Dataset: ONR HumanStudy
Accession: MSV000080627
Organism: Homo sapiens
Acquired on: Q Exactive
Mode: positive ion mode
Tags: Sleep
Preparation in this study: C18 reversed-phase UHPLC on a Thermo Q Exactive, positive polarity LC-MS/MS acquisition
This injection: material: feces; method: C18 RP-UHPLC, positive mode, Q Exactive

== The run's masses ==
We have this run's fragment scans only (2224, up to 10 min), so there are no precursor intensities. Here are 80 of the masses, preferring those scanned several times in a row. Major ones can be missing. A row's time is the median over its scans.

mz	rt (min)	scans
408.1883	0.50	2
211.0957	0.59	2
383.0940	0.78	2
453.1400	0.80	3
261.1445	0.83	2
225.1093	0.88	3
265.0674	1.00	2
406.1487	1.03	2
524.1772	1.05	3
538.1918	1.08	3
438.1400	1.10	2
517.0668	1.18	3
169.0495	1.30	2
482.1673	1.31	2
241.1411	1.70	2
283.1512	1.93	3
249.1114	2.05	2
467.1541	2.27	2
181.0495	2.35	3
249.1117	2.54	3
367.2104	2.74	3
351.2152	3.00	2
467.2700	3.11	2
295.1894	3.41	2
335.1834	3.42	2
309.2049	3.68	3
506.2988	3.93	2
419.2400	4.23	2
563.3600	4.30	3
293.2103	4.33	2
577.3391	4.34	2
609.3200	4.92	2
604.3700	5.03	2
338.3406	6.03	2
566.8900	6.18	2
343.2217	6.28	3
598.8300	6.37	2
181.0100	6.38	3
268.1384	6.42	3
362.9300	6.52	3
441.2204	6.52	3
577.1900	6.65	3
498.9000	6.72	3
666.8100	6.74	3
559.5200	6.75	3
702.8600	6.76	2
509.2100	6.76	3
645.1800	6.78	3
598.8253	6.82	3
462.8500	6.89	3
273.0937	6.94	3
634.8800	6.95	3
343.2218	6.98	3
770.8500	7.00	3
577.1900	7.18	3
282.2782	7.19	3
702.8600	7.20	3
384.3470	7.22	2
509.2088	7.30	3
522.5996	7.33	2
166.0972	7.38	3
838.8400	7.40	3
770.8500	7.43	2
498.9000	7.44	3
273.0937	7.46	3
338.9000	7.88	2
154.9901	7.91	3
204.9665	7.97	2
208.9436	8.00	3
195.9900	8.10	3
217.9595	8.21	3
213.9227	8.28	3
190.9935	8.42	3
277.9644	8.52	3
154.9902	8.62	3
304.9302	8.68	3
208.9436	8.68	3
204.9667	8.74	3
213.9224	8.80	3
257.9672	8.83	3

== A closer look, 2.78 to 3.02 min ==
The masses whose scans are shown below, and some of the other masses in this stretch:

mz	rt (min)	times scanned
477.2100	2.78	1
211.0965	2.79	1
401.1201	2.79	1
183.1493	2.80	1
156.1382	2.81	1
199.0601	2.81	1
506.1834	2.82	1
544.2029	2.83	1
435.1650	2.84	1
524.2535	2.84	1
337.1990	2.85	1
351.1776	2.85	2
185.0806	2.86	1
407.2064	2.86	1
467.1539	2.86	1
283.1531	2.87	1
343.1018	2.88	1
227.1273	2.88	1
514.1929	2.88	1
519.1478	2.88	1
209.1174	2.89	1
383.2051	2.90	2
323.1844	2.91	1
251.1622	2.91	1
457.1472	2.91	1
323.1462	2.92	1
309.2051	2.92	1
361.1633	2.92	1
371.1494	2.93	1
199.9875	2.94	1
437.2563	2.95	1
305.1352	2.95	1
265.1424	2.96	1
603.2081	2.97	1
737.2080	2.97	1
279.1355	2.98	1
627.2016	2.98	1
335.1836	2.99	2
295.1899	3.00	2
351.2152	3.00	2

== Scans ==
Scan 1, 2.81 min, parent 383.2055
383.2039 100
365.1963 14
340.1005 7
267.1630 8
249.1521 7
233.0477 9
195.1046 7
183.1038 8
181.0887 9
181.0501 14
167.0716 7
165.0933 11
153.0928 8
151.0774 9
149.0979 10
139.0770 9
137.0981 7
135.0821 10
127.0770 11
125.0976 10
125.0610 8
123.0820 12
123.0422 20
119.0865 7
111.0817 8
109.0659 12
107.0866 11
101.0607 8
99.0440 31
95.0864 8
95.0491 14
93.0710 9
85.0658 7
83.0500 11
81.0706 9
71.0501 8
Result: Ion formula probably C20H31O7+. This scan alone may not settle the call.

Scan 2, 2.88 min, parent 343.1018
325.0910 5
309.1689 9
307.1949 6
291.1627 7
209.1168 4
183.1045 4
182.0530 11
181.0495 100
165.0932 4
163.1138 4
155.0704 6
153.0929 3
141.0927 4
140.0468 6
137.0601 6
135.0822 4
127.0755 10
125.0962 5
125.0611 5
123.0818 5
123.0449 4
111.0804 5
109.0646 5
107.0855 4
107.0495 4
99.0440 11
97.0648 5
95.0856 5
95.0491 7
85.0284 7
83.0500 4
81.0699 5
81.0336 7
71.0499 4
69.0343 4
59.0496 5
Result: Ion C15H19O9+, likely [M+H]+ of C15H18O9; structure open.
Assigned peaks:
59.0496 C3H7O+
81.0336 C5H5O+
81.0699 C6H9+
85.0284 C4H5O2+
95.0491 C6H7O+
95.0856 C7H11+
97.0648 C6H9O+
99.0440 C5H7O2+
107.0495 C7H7O+
107.0855 C8H11+
109.0646 C7H9O+
111.0804 C7H11O+
125.0962 C8H13O+
127.0755 C7H11O2+
137.0601 C8H9O2+
155.0704 C8H11O3+
181.0495 C9H9O4+
209.1168 C12H17O3+
325.0910 C15H17O8+ (H2O lost)

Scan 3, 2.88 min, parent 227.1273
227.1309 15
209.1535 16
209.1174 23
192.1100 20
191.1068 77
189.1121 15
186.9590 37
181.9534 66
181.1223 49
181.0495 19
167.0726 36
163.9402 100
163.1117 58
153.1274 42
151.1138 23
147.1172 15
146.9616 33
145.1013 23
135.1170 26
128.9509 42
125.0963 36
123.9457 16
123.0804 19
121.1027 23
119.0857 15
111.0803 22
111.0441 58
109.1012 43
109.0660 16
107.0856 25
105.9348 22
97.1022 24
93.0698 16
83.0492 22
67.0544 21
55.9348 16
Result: Ion formula C12H19O4+; adduct and structure open. May be an in-source fragment.
Assigned peaks:
67.0544 C5H7+
83.0492 C5H7O+
93.0698 C7H9+
97.1022 C7H13+
107.0856 C8H11+
109.0660 C7H9O+
109.1012 C8H13+
111.0441 C6H7O2+
111.0803 C7H11O+
119.0857 C9H11+
123.0804 C8H11O+
125.0963 C8H13O+
135.1170 C10H15+ (C2H4O4 lost)
145.1013 C11H13+
147.1172 C11H15+ (CH4O4 lost)
153.1274 C10H17O+ (C2H2O3 lost)
163.1117 C11H15O+ (CH2O2 + H2O lost)
181.1223 C11H17O2+ (CH2O2 lost)
189.1121 C9H17O4+ (C3H2 lost)
191.1068 C12H15O2+ (2 H2O lost)
209.1174 C12H17O3+ (H2O lost)

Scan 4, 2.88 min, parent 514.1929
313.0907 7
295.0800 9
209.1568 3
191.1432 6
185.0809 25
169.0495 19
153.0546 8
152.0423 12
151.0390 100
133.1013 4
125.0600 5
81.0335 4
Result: Tentatively COc1cc(C(=O)OCC2OC(Oc3cc(OC)c(OC)c(OC)c3)C(O)C(O)C2O)ccc1O or a related isomer (C23H28O12, [M+NH4]+).
Assigned peaks:
125.0600 C7H9O2+
133.1013 C10H13+
151.0390 C8H7O3+
153.0546 C8H9O3+
169.0495 C8H9O4+
185.0809 C9H13O4+
191.1432 C13H19O+
295.0800 C14H15O7+
313.0907 C14H17O8+
Ranked candidates for C23H28O12 [M+NH4]+:
COc1cc(C(=O)OCC2OC(Oc3cc(OC)c(OC)c(OC)c3)C(O)C(O)C2O)ccc1O, p=0.30
something else, p=0.70

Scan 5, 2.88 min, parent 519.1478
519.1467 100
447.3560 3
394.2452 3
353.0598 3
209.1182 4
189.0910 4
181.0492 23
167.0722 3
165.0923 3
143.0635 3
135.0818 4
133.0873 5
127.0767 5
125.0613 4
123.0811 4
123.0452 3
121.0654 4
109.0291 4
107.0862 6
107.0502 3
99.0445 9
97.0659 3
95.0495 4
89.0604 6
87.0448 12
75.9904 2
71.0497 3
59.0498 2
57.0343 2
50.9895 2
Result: Elutes with scan 4, and the two masses fit one molecule, C23H28O12, as [M+NH4]+ there and [M+Na]+ here. So this ion is probably C23H28NaO12+.
Assigned peaks:
57.0343 C3H5O+
59.0498 C3H7O+
71.0497 C4H7O+
87.0448 C4H7O2+
89.0604 C4H9O2+
95.0495 C6H7O+
97.0659 C6H9O+
99.0445 C5H7O2+
107.0502 C7H7O+
107.0862 C8H11+
109.0291 C6H5O2+
121.0654 C8H9O+
123.0452 C7H7O2+
123.0811 C8H11O+
165.0923 C10H13O2+
181.0492 C9H9O4+
189.0910 C12H13O2+
209.1182 C12H17O3+
519.1467 precursor

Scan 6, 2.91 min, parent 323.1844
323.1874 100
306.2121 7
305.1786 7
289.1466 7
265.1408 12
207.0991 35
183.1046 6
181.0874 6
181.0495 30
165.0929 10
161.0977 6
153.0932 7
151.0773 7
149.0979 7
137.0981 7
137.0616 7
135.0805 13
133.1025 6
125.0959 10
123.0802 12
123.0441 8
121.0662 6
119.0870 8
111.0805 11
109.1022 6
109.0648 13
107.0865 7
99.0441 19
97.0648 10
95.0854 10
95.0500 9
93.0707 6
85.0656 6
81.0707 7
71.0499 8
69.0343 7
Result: Ion formula probably C18H27O5+. The call may need more than this one scan.
Assigned peaks:
69.0343 C4H5O+
71.0499 C4H7O+
81.0707 C6H9+
85.0656 C5H9O+
93.0707 C7H9+
95.0500 C6H7O+
95.0854 C7H11+
97.0648 C6H9O+
99.0441 C5H7O2+
107.0865 C8H11+
109.0648 C7H9O+
109.1022 C8H13+
111.0805 C7H11O+
123.0441 C7H7O2+
123.0802 C8H11O+
125.0959 C8H13O+
135.0805 C9H11O+
181.0495 C9H9O4+
323.1874 precursor

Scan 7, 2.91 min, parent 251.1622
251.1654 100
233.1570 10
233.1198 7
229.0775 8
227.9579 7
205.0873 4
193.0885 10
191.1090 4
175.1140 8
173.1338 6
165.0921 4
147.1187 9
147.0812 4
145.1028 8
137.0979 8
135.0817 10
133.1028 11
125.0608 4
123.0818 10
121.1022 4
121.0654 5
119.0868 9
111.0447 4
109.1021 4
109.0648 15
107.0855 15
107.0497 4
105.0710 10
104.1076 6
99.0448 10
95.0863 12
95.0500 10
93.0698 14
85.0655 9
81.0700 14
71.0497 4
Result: Ion formula C15H23O3+; adduct and structure open.
Assigned peaks:
71.0497 C4H7O+
81.0700 C6H9+
85.0655 C5H9O+
93.0698 C7H9+
95.0500 C6H7O+
95.0863 C7H11+
99.0448 C5H7O2+
105.0710 C8H9+
107.0497 C7H7O+
107.0855 C8H11+
109.0648 C7H9O+
109.1021 C8H13+
111.0447 C6H7O2+
121.0654 C8H9O+
121.1022 C9H13+
125.0608 C7H9O2+
135.0817 C9H11O+
147.0812 C10H11O+
165.0921 C10H13O2+ (C5H10O lost)
173.1338 C13H17+ (C2H6O3 lost)
251.1654 precursor

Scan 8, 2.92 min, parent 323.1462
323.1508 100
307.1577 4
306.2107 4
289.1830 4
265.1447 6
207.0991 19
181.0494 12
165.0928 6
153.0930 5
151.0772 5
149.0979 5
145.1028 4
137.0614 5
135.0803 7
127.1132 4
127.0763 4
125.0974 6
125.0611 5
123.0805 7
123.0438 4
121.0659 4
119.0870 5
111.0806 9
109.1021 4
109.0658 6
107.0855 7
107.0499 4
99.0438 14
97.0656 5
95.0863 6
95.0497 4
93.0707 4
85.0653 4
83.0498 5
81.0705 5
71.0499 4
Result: Low-mass fragments fit 127.0763 C7H11O2+, 121.0659 C8H9O+, 109.1021 C8H13+, 109.0658 C7H9O+, 107.0855 C8H11+, 107.0499 C7H7O+, 97.0656 C6H9O+, 95.0863 C7H11+, 93.0707 C7H9+, 83.0498 C5H7O+, 81.0705 C6H9+, 71.0499 C4H7O+.

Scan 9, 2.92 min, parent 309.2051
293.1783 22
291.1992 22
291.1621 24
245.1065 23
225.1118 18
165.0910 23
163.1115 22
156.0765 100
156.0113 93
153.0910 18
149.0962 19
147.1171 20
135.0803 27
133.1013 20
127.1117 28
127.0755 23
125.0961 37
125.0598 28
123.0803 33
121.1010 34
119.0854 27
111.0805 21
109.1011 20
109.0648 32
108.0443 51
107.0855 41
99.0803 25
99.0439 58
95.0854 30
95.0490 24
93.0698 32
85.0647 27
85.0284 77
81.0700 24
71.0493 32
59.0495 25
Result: Ion formula C18H29O4+; adduct and structure open. This scan alone may not settle the call.
Assigned peaks:
59.0495 C3H7O+
71.0493 C4H7O+
81.0700 C6H9+
85.0284 C4H5O2+
85.0647 C5H9O+
93.0698 C7H9+
95.0490 C6H7O+
95.0854 C7H11+
99.0439 C5H7O2+
99.0803 C6H11O+
107.0855 C8H11+
109.0648 C7H9O+
109.1011 C8H13+
111.0805 C7H11O+
119.0854 C9H11+
121.1010 C9H13+
123.0803 C8H11O+
125.0598 C7H9O2+
125.0961 C8H13O+
127.0755 C7H11O2+
127.1117 C8H15O+
133.1013 C10H13+
135.0803 C9H11O+
147.1171 C11H15+
149.0962 C10H13O+
153.0910 C9H13O2+
163.1115 C11H15O+
165.0910 C10H13O2+
225.1118 C12H17O4+ (C6H12 lost)

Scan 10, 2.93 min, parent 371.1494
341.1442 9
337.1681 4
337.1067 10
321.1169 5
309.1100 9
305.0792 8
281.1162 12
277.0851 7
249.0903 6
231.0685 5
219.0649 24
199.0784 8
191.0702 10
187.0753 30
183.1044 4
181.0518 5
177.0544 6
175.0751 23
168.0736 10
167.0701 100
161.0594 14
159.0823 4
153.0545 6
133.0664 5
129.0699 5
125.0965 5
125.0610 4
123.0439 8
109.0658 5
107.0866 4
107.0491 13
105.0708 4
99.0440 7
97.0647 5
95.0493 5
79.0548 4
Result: Ion formula probably C21H23O6+. This scan alone may not settle the call.
Assigned peaks:
79.0548 C6H7+
95.0493 C6H7O+
97.0647 C6H9O+
99.0440 C5H7O2+
105.0708 C8H9+
107.0491 C7H7O+
107.0866 C8H11+
109.0658 C7H9O+
123.0439 C7H7O2+
125.0965 C8H13O+
129.0699 C10H9+
153.0545 C8H9O3+
161.0594 C10H9O2+
167.0701 C9H11O3+
175.0751 C11H11O2+
177.0544 C10H9O3+
187.0753 C12H11O2+
191.0702 C11H11O3+
219.0649 C12H11O4+
249.0903 C17H13O2+
277.0851 C18H13O3+
281.1162 C18H17O3+ (C3H6O3 lost)
305.0792 C19H13O4+
309.1100 C19H17O4+ (C2H6O2 lost)
337.1067 C20H17O5+
Ranked candidates for C21H24O7 [M+H-H2O]+:
Simulanol, COc1cc(C2Oc3c(OC)cc(C=CCO)cc3C2CO)cc(OC)c1O, p=0.14
something else, p=0.86

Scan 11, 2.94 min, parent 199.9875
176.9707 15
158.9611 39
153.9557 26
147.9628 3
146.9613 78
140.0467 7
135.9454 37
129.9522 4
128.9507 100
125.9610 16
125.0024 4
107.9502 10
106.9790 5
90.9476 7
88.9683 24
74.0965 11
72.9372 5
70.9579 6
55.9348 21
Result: Reads as inorganic or metal-containing ion.

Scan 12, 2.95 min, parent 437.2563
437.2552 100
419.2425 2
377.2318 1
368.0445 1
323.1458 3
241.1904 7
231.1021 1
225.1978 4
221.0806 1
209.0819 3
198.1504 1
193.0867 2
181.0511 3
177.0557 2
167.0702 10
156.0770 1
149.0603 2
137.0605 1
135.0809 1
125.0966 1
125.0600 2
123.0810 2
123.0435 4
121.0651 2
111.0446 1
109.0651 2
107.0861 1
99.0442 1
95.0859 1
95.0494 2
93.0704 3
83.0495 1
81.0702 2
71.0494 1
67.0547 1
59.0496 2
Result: Low-mass fragments fit 123.0810 C8H11O+, 111.0446 C6H7O2+, 107.0861 C8H11+, 95.0859 C7H11+, 93.0704 C7H9+, 81.0702 C6H9+, 67.0547 C5H7+, 59.0496 C3H7O+. Formula candidates: C23H38N2O4P+ 0.08.

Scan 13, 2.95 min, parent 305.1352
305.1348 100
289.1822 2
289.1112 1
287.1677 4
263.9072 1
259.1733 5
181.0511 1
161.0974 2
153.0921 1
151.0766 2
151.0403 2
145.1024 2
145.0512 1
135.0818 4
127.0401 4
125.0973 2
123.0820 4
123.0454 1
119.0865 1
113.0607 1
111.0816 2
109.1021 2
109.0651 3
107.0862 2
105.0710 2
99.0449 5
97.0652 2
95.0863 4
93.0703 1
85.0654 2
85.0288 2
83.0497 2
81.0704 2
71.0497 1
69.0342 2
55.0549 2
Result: Ion C15H22NaO5+, likely [M+Na]+ of C15H22O5; structure open. This scan alone may not settle the call.
Assigned peaks:
55.0549 C4H7+
69.0342 C4H5O+
71.0497 C4H7O+
81.0704 C6H9+
83.0497 C5H7O+
85.0288 C4H5O2+
85.0654 C5H9O+
93.0703 C7H9+
95.0863 C7H11+
97.0652 C6H9O+
99.0449 C5H7O2+
105.0710 C8H9+
107.0862 C8H11+
109.0651 C7H9O+
109.1021 C8H13+
111.0816 C7H11O+
113.0607 C6H9O2+
119.0865 C9H11+
125.0973 C8H13O+
127.0401 C6H7O3+
153.0921 C9H13O2+
305.1348 precursor

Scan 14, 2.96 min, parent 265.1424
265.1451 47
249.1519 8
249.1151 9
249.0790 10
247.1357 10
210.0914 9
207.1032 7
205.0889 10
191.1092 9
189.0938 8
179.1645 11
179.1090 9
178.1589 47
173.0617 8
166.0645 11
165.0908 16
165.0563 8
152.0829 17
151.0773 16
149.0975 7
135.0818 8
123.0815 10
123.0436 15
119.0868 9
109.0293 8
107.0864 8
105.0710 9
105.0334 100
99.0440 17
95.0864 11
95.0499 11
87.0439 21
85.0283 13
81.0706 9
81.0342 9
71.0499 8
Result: Ion C15H21O4+, likely [M+H]+ of C15H20O4; structure open. Class: Benzene and substituted derivatives.
Assigned peaks:
71.0499 C4H7O+
81.0342 C5H5O+
81.0706 C6H9+
85.0283 C4H5O2+
87.0439 C4H7O2+
95.0499 C6H7O+
95.0864 C7H11+
99.0440 C5H7O2+
105.0334 C7H5O+
105.0710 C8H9+
107.0864 C8H11+
109.0293 C6H5O2+
119.0868 C9H11+
123.0436 C7H7O2+
123.0815 C8H11O+
152.0829 C9H12O2+•
165.0908 C10H13O2+
265.1451 precursor

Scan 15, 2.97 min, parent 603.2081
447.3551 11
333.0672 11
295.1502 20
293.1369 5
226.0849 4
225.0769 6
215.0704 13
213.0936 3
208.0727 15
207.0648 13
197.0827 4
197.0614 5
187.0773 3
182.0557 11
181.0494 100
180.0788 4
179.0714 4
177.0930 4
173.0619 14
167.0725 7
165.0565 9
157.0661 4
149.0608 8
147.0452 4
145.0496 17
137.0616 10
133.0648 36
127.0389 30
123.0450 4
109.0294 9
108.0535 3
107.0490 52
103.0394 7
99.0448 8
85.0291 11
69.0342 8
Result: Ion C30H35O13+, likely [M+H]+ of C30H34O13; structure open.
Assigned peaks:
69.0342 C4H5O+
85.0291 C4H5O2+
99.0448 C5H7O2+
103.0394 C4H7O3+
107.0490 C7H7O+
109.0294 C6H5O2+
123.0450 C7H7O2+
127.0389 C6H7O3+
133.0648 C9H9O+
145.0496 C6H9O4+
149.0608 C9H9O2+
181.0494 C9H9O4+
207.0648 C11H11O4+
208.0727 C11H12O4+•
215.0704 C13H11O3+
225.0769 C11H13O5+
293.1369 C16H21O5+
295.1502 C23H19+
333.0672 C9H17O13+

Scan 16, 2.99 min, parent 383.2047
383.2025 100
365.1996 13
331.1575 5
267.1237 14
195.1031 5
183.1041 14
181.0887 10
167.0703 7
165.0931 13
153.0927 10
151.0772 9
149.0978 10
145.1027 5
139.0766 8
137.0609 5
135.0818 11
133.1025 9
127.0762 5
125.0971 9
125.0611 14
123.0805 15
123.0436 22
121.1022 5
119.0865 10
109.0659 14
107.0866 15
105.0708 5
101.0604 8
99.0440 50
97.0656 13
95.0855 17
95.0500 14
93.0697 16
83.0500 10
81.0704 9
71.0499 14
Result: Low-mass fragments fit 139.0766 C8H11O2+, 137.0609 C8H9O2+, 127.0762 C7H11O2+, 125.0971 C8H13O+, 121.1022 C9H13+, 119.0865 C9H11+, 109.0659 C7H9O+, 107.0866 C8H11+, 105.0708 C8H9+, 101.0604 C5H9O2+, 97.0656 C6H9O+, 95.0855 C7H11+, 95.0500 C6H7O+, 93.0697 C7H9+, 83.0500 C5H7O+, 81.0704 C6H9+, 71.0499 C4H7O+. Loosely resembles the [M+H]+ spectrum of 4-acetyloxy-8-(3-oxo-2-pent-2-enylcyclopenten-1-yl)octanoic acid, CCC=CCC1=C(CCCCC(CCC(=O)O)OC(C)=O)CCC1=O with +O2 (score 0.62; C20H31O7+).

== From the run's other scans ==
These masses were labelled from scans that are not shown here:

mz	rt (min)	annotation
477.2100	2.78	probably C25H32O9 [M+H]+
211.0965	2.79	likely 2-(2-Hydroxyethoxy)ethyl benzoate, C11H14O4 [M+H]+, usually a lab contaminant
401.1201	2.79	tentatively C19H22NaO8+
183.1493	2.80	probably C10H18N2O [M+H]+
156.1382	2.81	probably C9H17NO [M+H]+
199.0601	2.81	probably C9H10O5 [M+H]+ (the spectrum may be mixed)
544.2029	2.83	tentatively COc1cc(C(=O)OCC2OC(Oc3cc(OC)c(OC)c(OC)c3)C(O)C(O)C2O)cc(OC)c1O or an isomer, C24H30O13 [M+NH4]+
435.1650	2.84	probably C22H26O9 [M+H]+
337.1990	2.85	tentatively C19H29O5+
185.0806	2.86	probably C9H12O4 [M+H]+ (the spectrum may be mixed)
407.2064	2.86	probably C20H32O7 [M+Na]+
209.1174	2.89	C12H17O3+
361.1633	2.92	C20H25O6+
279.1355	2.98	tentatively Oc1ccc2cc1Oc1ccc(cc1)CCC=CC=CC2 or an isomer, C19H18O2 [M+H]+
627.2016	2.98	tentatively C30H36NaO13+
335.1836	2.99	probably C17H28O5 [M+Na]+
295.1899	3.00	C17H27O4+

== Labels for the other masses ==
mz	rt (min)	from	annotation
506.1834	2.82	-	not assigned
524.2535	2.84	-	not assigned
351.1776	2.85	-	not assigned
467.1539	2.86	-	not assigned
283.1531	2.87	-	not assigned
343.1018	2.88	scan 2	probably C15H18O9 [M+H]+
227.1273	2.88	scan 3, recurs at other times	C12H19O4+ (perhaps background, or a peak's tail)
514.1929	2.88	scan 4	tentatively COc1cc(C(=O)OCC2OC(Oc3cc(OC)c(OC)c(OC)c3)C(O)C(O)C2O)ccc1O or an isomer, C23H28O12 [M+NH4]+
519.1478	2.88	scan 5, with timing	probably [M+Na]+ of the molecule that gives 514.1929 (C23H28O12)
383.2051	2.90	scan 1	tentatively C20H31O7+
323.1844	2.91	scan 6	tentatively C18H27O5+
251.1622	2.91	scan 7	C15H23O3+
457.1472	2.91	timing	probably [M+Na]+ of the molecule that gives 435.1650 (C22H26O9)
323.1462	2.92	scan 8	not assigned
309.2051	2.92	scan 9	probably C18H29O4+
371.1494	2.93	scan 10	tentatively C21H23O6+
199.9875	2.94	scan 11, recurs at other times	probably an inorganic or metal-containing ion (perhaps background, or a peak's tail)
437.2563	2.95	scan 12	not assigned
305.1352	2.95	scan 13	probably C15H22O5 [M+Na]+
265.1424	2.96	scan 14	probably C15H20O4 [M+H]+
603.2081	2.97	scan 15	probably C30H34O13 [M+H]+
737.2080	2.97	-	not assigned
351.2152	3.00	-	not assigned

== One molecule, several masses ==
- At 2.84 min, 2 masses probably come from one molecule, C22H26O9: 435.1650 [M+H]+ and 457.1472 [M+Na]+.
- At 2.88 min, 2 masses probably come from one molecule, tentatively COc1cc(C(=O)OCC2OC(Oc3cc(OC)c(OC)c(OC)c3)C(O)C(O)C2O)ccc1O or an isomer (C23H28O12): 514.1929 [M+NH4]+ and 519.1478 [M+Na]+.